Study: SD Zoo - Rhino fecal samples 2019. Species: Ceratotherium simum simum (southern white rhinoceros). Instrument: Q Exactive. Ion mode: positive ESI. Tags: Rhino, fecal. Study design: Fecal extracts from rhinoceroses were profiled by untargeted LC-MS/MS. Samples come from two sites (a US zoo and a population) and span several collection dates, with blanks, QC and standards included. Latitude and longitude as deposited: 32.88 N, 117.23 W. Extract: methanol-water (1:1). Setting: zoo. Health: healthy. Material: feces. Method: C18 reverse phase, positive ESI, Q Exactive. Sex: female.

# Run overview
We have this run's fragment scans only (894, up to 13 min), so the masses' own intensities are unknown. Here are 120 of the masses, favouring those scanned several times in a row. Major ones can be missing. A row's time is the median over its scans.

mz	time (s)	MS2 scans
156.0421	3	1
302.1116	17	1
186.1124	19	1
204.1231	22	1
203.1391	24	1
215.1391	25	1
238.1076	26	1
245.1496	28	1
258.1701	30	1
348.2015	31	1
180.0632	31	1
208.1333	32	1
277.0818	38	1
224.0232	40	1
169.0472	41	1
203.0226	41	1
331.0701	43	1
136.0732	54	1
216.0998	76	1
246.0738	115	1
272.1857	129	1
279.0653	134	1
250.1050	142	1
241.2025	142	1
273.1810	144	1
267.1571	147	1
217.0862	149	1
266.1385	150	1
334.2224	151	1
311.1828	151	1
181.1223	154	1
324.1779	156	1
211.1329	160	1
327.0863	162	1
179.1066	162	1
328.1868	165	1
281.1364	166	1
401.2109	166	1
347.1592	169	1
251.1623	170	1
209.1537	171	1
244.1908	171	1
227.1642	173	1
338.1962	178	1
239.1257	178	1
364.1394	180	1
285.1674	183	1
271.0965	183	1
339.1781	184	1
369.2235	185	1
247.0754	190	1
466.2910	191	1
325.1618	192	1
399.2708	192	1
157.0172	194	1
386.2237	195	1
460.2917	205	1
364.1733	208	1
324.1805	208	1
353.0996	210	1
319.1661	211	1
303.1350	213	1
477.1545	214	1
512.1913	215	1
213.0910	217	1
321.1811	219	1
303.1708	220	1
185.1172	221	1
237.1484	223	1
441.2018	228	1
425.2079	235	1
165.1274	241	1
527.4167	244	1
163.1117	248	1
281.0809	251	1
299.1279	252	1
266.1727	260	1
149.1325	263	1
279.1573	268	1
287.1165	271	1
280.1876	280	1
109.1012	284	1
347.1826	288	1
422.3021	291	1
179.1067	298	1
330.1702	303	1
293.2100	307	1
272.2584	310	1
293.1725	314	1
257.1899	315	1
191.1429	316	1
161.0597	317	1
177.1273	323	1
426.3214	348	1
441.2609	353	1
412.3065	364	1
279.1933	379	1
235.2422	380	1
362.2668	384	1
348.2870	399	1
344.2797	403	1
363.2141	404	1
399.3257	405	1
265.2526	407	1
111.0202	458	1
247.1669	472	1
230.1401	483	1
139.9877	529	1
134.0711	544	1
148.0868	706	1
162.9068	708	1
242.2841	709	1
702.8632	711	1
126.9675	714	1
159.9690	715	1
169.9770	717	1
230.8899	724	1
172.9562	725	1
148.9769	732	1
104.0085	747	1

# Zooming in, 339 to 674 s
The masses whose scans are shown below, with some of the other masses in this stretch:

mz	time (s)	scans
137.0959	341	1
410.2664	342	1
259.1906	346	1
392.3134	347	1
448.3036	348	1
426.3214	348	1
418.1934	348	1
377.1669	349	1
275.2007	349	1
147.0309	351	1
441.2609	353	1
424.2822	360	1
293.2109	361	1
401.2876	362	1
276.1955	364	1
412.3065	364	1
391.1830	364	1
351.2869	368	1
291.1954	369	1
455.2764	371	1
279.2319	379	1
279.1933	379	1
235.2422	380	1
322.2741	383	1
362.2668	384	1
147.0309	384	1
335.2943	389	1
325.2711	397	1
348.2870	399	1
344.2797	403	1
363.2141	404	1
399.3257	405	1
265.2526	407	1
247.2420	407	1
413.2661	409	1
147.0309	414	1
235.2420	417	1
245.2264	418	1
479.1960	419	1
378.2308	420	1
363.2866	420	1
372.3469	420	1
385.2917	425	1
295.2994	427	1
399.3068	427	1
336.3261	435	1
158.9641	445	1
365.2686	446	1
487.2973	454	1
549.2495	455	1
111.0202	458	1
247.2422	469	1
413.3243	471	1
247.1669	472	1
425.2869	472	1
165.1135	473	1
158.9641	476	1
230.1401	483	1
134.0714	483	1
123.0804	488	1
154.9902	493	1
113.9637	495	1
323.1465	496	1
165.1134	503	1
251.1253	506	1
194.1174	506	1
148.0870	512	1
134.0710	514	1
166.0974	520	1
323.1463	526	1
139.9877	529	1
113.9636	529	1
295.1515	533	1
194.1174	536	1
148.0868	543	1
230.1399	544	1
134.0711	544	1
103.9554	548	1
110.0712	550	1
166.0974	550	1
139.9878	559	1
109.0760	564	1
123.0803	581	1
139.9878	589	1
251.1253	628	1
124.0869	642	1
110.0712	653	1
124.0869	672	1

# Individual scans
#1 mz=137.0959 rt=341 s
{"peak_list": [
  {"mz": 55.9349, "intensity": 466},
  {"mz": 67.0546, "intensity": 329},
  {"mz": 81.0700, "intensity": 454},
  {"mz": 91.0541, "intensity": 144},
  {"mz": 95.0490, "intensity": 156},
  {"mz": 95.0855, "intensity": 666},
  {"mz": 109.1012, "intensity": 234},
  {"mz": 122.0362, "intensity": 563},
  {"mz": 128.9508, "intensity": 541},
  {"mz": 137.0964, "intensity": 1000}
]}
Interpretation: Composition C9H13O+; not identified further. Estimated probability 1.00.
Assigned peaks: 137.0964 precursor; 109.1012 C8H13+; 95.0855 C7H11+; 95.0490 C6H7O+; 91.0541 C7H7+; 81.0700 C6H9+; 67.0546 C5H7+

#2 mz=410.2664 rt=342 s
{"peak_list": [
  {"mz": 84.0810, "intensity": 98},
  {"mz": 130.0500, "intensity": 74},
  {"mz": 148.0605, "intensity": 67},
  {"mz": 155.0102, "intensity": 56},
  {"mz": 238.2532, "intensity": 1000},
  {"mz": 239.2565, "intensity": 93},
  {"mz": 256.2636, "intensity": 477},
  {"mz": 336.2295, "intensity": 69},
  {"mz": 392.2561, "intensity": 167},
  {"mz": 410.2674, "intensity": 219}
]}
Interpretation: Lipid LPE O-14:1 (C19H40NO6P, [M+H]+); chains and positions are not fixed. Estimated probability 0.94.
Assigned peaks: 410.2674 precursor; 392.2561 C19H39NO5P+; 336.2295 C16H35NO4P+; 256.2636 C16H34NO+; 238.2532 C16H32N+; 155.0102 C3H8O5P+; 130.0500 C5H8NO3+; 84.0810 C5H10N+

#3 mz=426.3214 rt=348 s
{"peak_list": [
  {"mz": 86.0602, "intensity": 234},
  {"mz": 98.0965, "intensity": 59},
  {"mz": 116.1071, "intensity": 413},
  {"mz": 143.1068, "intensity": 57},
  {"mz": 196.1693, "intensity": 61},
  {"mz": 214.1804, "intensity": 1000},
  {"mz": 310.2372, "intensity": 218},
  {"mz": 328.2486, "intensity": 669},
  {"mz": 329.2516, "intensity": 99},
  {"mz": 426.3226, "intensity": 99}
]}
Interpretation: Level 4: C24H44NO5+.
Assigned peaks: 426.3226 precursor; 328.2486 C18H34NO4+; 310.2372 C18H32NO3+; 214.1804 C12H24NO2+; 196.1693 C12H22NO+; 143.1068 C8H15O2+

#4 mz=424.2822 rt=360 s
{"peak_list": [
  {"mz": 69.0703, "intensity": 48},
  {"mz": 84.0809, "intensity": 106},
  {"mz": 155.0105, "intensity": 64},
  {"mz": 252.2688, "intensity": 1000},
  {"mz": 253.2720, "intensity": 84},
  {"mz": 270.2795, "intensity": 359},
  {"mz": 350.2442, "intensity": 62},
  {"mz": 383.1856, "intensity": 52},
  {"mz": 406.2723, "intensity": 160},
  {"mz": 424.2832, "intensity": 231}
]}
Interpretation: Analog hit: LPE O-16:1 | [M+H]+ | delta -14.0157 | -CH2. That gives C20H42NO6P ([M+H]+). Probably one CH2 fewer (demethylated form or lower homolog); the site is not known. The link is tentative.
Assigned peaks: 424.2832 precursor; 406.2723 C20H41NO5P+; 270.2795 C17H36NO+; 252.2688 C17H34N+; 155.0105 C3H8O5P+; 84.0809 C5H10N+; 69.0703 C5H9+

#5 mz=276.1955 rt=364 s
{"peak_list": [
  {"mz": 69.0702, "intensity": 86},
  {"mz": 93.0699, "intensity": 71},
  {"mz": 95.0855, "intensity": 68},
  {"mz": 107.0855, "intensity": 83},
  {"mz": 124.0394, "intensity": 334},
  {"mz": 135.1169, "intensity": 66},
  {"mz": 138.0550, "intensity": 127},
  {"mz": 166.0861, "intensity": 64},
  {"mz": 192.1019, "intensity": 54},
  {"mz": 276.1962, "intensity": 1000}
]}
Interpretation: Likely formula C17H25NO2 ([M+H]+, ion C17H26NO2+). Estimated probability 0.96.
Possible structures for C17H25NO2 [M+H]+ (probability): CCC1Oc2cc[nH]c(=O)c2C2C(C)CC(C)CC12C (10%); CC1CC(C)C2c3c(ccn(O)c3=O)CC(C)C2(C)C1 (8%); CCC1C2c3c(cc[nH]c3=O)OC1(C)CC(C)CC2C (6%); none of these (76%)
Assigned peaks: 276.1962 precursor; 192.1019 C11H14NO2+; 166.0861 C9H12NO2+; 138.0550 C7H8NO2+; 135.1169 C10H15+; 124.0394 C6H6NO2+; 107.0855 C8H11+; 95.0855 C7H11+; 93.0699 C7H9+; 69.0702 C5H9+

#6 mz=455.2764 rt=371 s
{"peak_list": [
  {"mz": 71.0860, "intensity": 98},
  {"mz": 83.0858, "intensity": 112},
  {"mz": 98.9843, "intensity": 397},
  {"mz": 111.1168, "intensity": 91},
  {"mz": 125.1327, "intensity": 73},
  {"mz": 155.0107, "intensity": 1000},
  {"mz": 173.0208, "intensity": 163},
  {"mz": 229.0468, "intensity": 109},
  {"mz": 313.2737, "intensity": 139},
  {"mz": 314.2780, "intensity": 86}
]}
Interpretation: Likely formula C21H43O8P ([M+H]+, ion C21H44O8P+). Estimated probability 0.95. Likely class: Glycerophospholipids.
Assigned peaks: 313.2737 C19H37O3+; 229.0468 C6H14O7P+; 173.0208 C3H10O6P+; 155.0107 C3H8O5P+; 125.1327 C9H17+; 111.1168 C8H15+; 98.9843 H4O4P+; 83.0858 C6H11+; 71.0860 C5H11+

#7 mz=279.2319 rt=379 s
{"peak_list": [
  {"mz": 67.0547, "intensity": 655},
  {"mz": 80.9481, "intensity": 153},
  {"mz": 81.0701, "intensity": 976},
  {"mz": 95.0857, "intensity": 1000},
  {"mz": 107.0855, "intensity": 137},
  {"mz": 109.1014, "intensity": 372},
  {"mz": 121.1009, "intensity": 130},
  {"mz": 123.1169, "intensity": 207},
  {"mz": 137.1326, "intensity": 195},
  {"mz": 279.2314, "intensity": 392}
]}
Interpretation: Composition C18H31O2+; not identified further. Estimated probability 1.00. Likely class: Fatty Acyls.
Assigned peaks: 279.2314 precursor; 137.1326 C10H17+; 123.1169 C9H15+; 121.1009 C9H13+; 109.1014 C8H13+; 107.0855 C8H11+; 95.0857 C7H11+; 81.0701 C6H9+; 67.0547 C5H7+

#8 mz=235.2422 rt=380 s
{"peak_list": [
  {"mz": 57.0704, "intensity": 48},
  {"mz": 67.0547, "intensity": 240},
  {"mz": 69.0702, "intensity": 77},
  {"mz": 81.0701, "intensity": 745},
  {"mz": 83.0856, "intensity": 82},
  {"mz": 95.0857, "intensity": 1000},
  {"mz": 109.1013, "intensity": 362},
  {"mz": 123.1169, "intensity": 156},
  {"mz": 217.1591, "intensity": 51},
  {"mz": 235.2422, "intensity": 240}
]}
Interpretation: Composition C17H31+; not identified further. Estimated probability 1.00.
Possible structures (probability): heptadeca-8,10-dien-7-ol, CCCCCCC=CC=CC(O)CCCCCC as [M+H-H2O]+ (7%); heptadeca-9,11-dien-8-ol, CCCCCC=CC=CC(O)CCCCCCC as [M+H-H2O]+ (7%); heptadeca-7,9-dien-6-ol, CCCCCCCC=CC=CC(O)CCCCC as [M+H-H2O]+ (7%); 3Z,6Z,9Z-Heptadecatriene, CCC=CCC=CCC=CCCCCCCC as [M+H]+ (7%); none of these (72%)
Assigned peaks: 235.2422 precursor; 123.1169 C9H15+; 109.1013 C8H13+; 95.0857 C7H11+; 83.0856 C6H11+; 81.0701 C6H9+; 69.0702 C5H9+; 67.0547 C5H7+; 57.0704 C4H9+

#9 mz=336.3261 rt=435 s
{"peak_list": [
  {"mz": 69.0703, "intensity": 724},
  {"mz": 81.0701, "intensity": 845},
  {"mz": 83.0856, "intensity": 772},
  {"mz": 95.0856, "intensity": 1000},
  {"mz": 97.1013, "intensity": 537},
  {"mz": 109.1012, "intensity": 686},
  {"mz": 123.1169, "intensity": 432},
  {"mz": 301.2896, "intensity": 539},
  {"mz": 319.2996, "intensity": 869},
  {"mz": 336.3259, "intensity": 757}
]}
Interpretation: Likely formula C22H41NO ([M+H]+, ion C22H42NO+). Estimated probability 0.92.
Assigned peaks: 336.3259 precursor; 319.2996 C22H39O+; 301.2896 C22H37+; 123.1169 C9H15+; 109.1012 C8H13+; 97.1013 C7H13+; 95.0856 C7H11+; 83.0856 C6H11+; 81.0701 C6H9+; 69.0703 C5H9+

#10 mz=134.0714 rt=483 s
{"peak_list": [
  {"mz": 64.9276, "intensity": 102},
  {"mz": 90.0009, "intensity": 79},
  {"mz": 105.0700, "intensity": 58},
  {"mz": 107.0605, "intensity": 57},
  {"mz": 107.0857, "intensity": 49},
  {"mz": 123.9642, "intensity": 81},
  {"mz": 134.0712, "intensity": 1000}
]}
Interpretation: Composition C7H8N3+; not identified further. A better scan would help confirm this.

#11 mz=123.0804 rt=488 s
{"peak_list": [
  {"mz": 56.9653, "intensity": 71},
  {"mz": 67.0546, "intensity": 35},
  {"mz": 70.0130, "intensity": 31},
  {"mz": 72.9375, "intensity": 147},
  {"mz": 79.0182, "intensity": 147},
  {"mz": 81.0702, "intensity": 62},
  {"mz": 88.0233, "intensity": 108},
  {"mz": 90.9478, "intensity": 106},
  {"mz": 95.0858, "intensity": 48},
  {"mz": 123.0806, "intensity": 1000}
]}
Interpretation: Likely formula C8H10O ([M+H]+, ion C8H11O+).

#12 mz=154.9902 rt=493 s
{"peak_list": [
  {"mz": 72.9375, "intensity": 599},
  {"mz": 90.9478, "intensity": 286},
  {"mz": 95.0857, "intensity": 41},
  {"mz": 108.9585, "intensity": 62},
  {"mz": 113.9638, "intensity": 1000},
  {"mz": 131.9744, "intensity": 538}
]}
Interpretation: Likely inorganic or metal-containing ion. Estimated probability 0.80.

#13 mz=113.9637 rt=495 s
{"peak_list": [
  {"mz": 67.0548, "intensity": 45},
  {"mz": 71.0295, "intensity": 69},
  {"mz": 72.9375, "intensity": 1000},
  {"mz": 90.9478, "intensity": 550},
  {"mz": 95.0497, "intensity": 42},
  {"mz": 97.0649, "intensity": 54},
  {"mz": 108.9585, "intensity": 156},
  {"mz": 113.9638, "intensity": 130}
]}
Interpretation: Probably not a sample metabolite as such: iron adduct ion, FeC2H4NO+. Estimated probability 0.97.

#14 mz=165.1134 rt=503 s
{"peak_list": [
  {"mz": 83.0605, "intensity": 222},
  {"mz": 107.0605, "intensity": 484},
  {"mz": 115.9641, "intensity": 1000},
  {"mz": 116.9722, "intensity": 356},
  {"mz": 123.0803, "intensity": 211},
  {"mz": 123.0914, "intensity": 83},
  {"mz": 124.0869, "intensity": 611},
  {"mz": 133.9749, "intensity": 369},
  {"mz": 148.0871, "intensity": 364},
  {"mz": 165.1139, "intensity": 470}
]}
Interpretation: Best ion formula, uncertain: C8H13N4+.

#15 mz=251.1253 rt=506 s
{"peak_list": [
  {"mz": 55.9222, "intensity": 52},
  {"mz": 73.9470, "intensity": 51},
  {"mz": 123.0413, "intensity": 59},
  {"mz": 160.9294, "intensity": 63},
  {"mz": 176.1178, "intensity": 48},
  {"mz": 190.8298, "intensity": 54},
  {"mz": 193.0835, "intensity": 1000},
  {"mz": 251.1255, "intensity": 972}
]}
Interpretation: Best ion formula, uncertain: C12H20NaO4+. Estimated probability 0.81.
Assigned peaks: 251.1255 precursor; 193.0835 C9H14NaO3+; 123.0413 C5H8NaO2+

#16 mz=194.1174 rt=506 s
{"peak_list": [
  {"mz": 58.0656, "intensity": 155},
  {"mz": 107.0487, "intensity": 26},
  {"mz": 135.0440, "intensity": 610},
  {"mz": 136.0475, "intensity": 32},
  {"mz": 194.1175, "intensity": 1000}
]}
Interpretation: Tentatively (4-carboxyphenyl)methyl-trimethylazanium, C[N+](C)(C)Cc1ccc(C(=O)O)cc1 (C11H16NO2, [M]+). Estimated probability 0.58.
Possible structures for C11H16NO2 [M]+ (probability): (4-carboxyphenyl)methyl-trimethylazanium, C[N+](C)(C)Cc1ccc(C(=O)O)cc1 (58%); (3-carboxyphenyl)methyl-trimethylazanium, C[N+](C)(C)Cc1cccc(C(=O)O)c1 (6%); none of these (36%)
Assigned peaks: 194.1175 precursor; 135.0440 C8H7O2+; 107.0487 C7H7O+; 58.0656 C3H8N+

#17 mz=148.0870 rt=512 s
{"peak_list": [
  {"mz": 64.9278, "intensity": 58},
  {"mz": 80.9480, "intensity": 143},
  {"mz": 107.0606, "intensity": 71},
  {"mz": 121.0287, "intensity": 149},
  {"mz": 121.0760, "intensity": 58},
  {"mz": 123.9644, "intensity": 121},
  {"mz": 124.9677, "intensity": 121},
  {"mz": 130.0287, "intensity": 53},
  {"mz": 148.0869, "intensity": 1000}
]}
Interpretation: Best ion formula, uncertain: C8H10N3+.

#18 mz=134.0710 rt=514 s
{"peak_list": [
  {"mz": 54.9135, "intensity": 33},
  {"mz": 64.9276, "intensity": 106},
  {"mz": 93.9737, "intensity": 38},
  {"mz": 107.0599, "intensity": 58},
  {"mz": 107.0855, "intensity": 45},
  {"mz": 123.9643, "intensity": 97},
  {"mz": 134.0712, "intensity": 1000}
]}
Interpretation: Composition C7H8N3+; not identified further.

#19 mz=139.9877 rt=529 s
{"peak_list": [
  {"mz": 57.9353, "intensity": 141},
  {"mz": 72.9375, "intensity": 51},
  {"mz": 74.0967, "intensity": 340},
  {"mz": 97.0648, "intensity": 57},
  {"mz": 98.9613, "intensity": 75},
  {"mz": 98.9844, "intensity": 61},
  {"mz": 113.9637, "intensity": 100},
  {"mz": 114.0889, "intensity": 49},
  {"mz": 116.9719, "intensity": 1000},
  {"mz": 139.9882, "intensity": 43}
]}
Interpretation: Likely inorganic or metal-containing ion. Estimated probability 0.80.

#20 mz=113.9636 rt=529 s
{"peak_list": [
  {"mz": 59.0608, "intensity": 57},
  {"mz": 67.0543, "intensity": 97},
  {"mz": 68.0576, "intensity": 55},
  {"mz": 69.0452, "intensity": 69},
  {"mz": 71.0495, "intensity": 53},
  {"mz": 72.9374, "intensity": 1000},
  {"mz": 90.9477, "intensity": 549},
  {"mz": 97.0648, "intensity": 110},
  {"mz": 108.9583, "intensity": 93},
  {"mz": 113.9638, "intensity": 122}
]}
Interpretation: Probably not a sample metabolite as such: iron adduct ion, FeC2H4NO+. Estimated probability 0.97.

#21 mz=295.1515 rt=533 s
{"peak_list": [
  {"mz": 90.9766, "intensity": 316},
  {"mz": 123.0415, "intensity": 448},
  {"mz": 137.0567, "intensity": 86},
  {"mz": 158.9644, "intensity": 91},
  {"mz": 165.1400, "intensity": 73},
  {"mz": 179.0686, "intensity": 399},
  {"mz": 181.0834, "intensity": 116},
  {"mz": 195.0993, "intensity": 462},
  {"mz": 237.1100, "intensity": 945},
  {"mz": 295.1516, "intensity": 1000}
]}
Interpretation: Likely formula C14H24O5 ([M+Na]+, ion C14H24NaO5+). Estimated probability 0.81.
Possible structures for C14H24O5 [M+Na]+ (probability): CC(CC1COC(C)(C)O1)C1OC(C)(C)OC1C=O (10%); CC=CC1OC(C)(C)OC1C(O)C1COC(C)(C)O1 (5%); none of these (85%)
Assigned peaks: 295.1516 precursor; 237.1100 C11H18NaO4+; 195.0993 C9H16NaO3+; 181.0834 C8H14NaO3+; 179.0686 C8H12NaO3+; 137.0567 C6H10NaO2+; 123.0415 C5H8NaO2+

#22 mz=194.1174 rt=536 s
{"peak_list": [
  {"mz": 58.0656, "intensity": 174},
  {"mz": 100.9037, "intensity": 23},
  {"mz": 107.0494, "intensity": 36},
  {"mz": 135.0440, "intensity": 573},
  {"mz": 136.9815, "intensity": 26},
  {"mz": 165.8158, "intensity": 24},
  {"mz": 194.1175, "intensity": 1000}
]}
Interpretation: Tentatively (4-carboxyphenyl)methyl-trimethylazanium, C[N+](C)(C)Cc1ccc(C(=O)O)cc1 (C11H16NO2, [M]+). Estimated probability 0.57.
Possible structures for C11H16NO2 [M]+ (probability): (4-carboxyphenyl)methyl-trimethylazanium, C[N+](C)(C)Cc1ccc(C(=O)O)cc1 (57%); (3-carboxyphenyl)methyl-trimethylazanium, C[N+](C)(C)Cc1cccc(C(=O)O)c1 (6%); none of these (37%)
Assigned peaks: 194.1175 precursor; 135.0440 C8H7O2+; 107.0494 C7H7O+; 58.0656 C3H8N+

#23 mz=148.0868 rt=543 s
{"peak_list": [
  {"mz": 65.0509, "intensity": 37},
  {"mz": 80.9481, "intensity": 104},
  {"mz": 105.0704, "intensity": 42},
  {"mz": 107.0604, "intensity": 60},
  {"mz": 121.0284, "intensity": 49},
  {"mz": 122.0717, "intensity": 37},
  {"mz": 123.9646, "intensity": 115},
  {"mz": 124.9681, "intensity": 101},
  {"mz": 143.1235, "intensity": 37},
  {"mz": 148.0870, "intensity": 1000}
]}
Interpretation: Composition C8H10N3+; not identified further. A better scan would help confirm this.

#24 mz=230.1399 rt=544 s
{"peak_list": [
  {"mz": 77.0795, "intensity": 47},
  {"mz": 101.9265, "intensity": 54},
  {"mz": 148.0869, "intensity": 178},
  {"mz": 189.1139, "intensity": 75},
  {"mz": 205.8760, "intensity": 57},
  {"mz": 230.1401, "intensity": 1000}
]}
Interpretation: Composition C12H16N5+; not identified further. A better scan would help confirm this. Estimated probability 0.98.
Assigned peaks: 230.1401 precursor; 189.1139 C10H13N4+; 148.0869 C8H10N3+

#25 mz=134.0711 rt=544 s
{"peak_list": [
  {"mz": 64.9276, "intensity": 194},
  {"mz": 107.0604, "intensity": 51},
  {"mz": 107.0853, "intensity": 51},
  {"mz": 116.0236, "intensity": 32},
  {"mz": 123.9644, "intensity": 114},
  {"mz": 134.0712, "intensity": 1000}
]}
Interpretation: Composition C7H8N3+; not identified further. A better scan would help confirm this.

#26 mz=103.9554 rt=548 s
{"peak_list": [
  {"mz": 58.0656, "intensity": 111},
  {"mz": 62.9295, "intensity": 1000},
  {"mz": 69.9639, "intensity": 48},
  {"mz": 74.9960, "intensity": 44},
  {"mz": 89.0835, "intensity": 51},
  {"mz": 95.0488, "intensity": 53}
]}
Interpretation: No annotation.

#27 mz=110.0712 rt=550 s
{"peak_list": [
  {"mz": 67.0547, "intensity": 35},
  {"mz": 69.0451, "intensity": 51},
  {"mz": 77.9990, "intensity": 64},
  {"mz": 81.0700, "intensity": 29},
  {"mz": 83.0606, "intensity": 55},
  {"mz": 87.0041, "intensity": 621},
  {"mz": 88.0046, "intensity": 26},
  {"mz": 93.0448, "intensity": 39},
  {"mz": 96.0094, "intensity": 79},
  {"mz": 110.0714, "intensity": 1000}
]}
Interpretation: Likely formula C5H7N3 ([M+H]+, ion C5H8N3+).

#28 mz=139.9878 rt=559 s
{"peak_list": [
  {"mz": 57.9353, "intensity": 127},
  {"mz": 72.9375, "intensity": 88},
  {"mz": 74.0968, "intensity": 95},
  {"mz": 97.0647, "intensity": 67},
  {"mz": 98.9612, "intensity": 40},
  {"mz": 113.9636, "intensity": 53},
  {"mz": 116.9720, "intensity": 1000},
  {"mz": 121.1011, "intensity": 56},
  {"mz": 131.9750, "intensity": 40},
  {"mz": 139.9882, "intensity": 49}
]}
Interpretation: Likely inorganic or metal-containing ion. Estimated probability 0.80.

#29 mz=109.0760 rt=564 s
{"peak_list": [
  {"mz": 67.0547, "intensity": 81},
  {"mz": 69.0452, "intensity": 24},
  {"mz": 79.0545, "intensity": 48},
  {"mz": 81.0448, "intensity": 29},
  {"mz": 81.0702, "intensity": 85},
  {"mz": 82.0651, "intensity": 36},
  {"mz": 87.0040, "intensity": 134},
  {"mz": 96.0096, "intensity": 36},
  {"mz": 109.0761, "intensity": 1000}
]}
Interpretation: Likely formula C6H8N2 ([M+H]+, ion C6H9N2+).

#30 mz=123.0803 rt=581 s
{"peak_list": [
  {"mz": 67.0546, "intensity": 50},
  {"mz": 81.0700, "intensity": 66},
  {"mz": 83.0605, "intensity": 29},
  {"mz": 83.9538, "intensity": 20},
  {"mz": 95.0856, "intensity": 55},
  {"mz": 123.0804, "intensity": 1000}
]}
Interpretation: Likely formula C8H10O ([M+H]+, ion C8H11O+). Estimated probability 0.88.
Assigned peaks: 123.0804 precursor; 95.0856 C7H11+; 81.0700 C6H9+; 67.0546 C5H7+

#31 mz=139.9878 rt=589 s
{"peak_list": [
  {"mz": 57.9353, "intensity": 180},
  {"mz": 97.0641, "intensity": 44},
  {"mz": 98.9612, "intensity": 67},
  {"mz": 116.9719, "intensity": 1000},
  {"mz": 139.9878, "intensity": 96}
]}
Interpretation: Likely inorganic or metal-containing ion. Estimated probability 0.80.

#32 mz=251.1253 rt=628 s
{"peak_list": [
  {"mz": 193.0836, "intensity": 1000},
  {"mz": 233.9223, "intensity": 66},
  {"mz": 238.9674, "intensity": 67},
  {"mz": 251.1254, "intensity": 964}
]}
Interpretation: Best ion formula, uncertain: C12H20NaO4+. Estimated probability 0.89.
Assigned peaks: 251.1254 precursor; 193.0836 C9H14NaO3+

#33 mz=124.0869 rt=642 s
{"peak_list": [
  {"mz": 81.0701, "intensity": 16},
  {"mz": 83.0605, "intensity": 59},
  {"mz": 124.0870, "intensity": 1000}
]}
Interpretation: Composition C6H10N3+; not identified further. A better scan would help confirm this. Estimated probability 0.98.
Assigned peaks: 124.0870 precursor; 83.0605 C4H7N2+

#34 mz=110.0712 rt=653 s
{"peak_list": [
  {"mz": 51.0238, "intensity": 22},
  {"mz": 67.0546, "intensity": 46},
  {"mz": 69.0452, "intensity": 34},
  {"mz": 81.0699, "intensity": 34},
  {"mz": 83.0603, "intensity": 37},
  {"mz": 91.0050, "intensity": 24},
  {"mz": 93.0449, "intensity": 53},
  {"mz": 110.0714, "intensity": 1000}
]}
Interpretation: Composition C5H8N3+; not identified further. Estimated probability 1.00.
Assigned peaks: 110.0714 precursor; 93.0449 C5H5N2+; 83.0603 C4H7N2+; 69.0452 C3H5N2+; 51.0238 C4H3+

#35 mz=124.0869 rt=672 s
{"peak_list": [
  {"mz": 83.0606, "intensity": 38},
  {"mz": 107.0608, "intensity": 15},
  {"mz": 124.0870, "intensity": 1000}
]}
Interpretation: Composition C6H10N3+; not identified further. A better scan would help confirm this. Estimated probability 0.98.
Assigned peaks: 124.0870 precursor; 107.0608 C6H7N2+; 83.0606 C4H7N2+

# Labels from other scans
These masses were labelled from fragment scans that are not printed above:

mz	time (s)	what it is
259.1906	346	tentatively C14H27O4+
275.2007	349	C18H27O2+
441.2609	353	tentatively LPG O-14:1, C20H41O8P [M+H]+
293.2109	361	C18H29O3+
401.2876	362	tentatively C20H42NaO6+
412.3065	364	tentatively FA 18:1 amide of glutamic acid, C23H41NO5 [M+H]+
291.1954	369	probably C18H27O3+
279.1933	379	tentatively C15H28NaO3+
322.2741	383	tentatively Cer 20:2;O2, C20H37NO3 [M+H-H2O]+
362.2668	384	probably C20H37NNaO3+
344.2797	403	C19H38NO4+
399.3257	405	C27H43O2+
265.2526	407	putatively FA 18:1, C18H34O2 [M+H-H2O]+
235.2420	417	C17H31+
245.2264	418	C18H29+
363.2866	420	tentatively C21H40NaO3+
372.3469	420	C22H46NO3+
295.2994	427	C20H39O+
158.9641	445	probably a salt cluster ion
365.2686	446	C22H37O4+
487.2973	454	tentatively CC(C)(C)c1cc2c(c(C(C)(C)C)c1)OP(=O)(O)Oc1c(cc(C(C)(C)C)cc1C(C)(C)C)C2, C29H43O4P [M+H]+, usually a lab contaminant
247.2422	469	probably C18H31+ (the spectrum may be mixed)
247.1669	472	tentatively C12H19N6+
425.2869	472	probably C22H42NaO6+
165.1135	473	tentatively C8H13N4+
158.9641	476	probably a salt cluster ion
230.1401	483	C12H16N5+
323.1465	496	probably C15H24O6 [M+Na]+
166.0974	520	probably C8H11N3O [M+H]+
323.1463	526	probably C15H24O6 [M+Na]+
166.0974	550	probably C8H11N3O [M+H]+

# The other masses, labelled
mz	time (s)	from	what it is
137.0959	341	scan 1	C9H13O+
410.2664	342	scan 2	LPE O-14:1, C19H40NO6P [M+H]+
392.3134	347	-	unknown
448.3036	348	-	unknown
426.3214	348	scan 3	C24H44NO5+
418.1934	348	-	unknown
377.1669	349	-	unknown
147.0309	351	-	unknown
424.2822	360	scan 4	probably C20H42NO6P [M+H]+
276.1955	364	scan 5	probably C17H25NO2 [M+H]+
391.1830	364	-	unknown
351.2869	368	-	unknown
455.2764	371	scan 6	probably C21H43O8P [M+H]+
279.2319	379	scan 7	C18H31O2+
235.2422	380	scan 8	C17H31+
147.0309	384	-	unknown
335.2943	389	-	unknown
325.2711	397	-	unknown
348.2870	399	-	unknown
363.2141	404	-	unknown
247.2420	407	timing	probably [M+H-2H2O]+ of the molecule that gives 265.2526 (putatively FA 18:1)
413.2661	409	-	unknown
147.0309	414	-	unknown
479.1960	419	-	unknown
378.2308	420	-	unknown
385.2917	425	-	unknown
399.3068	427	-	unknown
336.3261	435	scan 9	probably C22H41NO [M+H]+
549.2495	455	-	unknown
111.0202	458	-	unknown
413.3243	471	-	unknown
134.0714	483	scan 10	probably C7H8N3+
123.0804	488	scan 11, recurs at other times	probably C8H10O [M+H]+ (perhaps background, or a peak's tail)
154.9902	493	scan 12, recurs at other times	probably an inorganic or metal-containing ion (perhaps background, or a peak's tail)
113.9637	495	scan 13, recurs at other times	probably an iron adduct ion (perhaps background, or a peak's tail)
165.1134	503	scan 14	tentatively C8H13N4+
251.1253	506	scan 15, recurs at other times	tentatively C12H20NaO4+ (perhaps background, or a peak's tail)
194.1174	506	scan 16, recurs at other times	tentatively (4-carboxyphenyl)methyl-trimethylazanium, C11H16NO2 [M]+, usually a lab contaminant (perhaps background, or a peak's tail)
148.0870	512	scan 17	tentatively C8H10N3+
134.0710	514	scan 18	probably C7H8N3+
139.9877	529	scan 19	probably an inorganic or metal-containing ion
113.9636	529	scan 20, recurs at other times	probably an iron adduct ion (perhaps background, or a peak's tail)
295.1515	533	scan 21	probably C14H24O5 [M+Na]+
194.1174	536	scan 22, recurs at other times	tentatively (4-carboxyphenyl)methyl-trimethylazanium, C11H16NO2 [M]+, usually a lab contaminant (perhaps background, or a peak's tail)
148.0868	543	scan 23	probably C8H10N3+
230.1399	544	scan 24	probably C12H16N5+
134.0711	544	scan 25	probably C7H8N3+
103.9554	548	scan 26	unknown
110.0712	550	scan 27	probably C5H7N3 [M+H]+
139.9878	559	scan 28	probably an inorganic or metal-containing ion
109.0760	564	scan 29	probably C6H8N2 [M+H]+
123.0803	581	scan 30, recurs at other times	probably C8H10O [M+H]+ (perhaps background, or a peak's tail)
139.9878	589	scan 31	probably an inorganic or metal-containing ion
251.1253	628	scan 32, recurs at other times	tentatively C12H20NaO4+ (perhaps background, or a peak's tail)
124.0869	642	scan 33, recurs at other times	probably C6H10N3+ (perhaps background, or a peak's tail)
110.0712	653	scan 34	C5H8N3+
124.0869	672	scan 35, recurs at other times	probably C6H10N3+ (perhaps background, or a peak's tail)

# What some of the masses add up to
- At 407 s, 2 masses probably come from one molecule, putatively FA 18:1 (C18H34O2): 265.2526 [M+H-H2O]+ and 247.2420 [M+H-2H2O]+.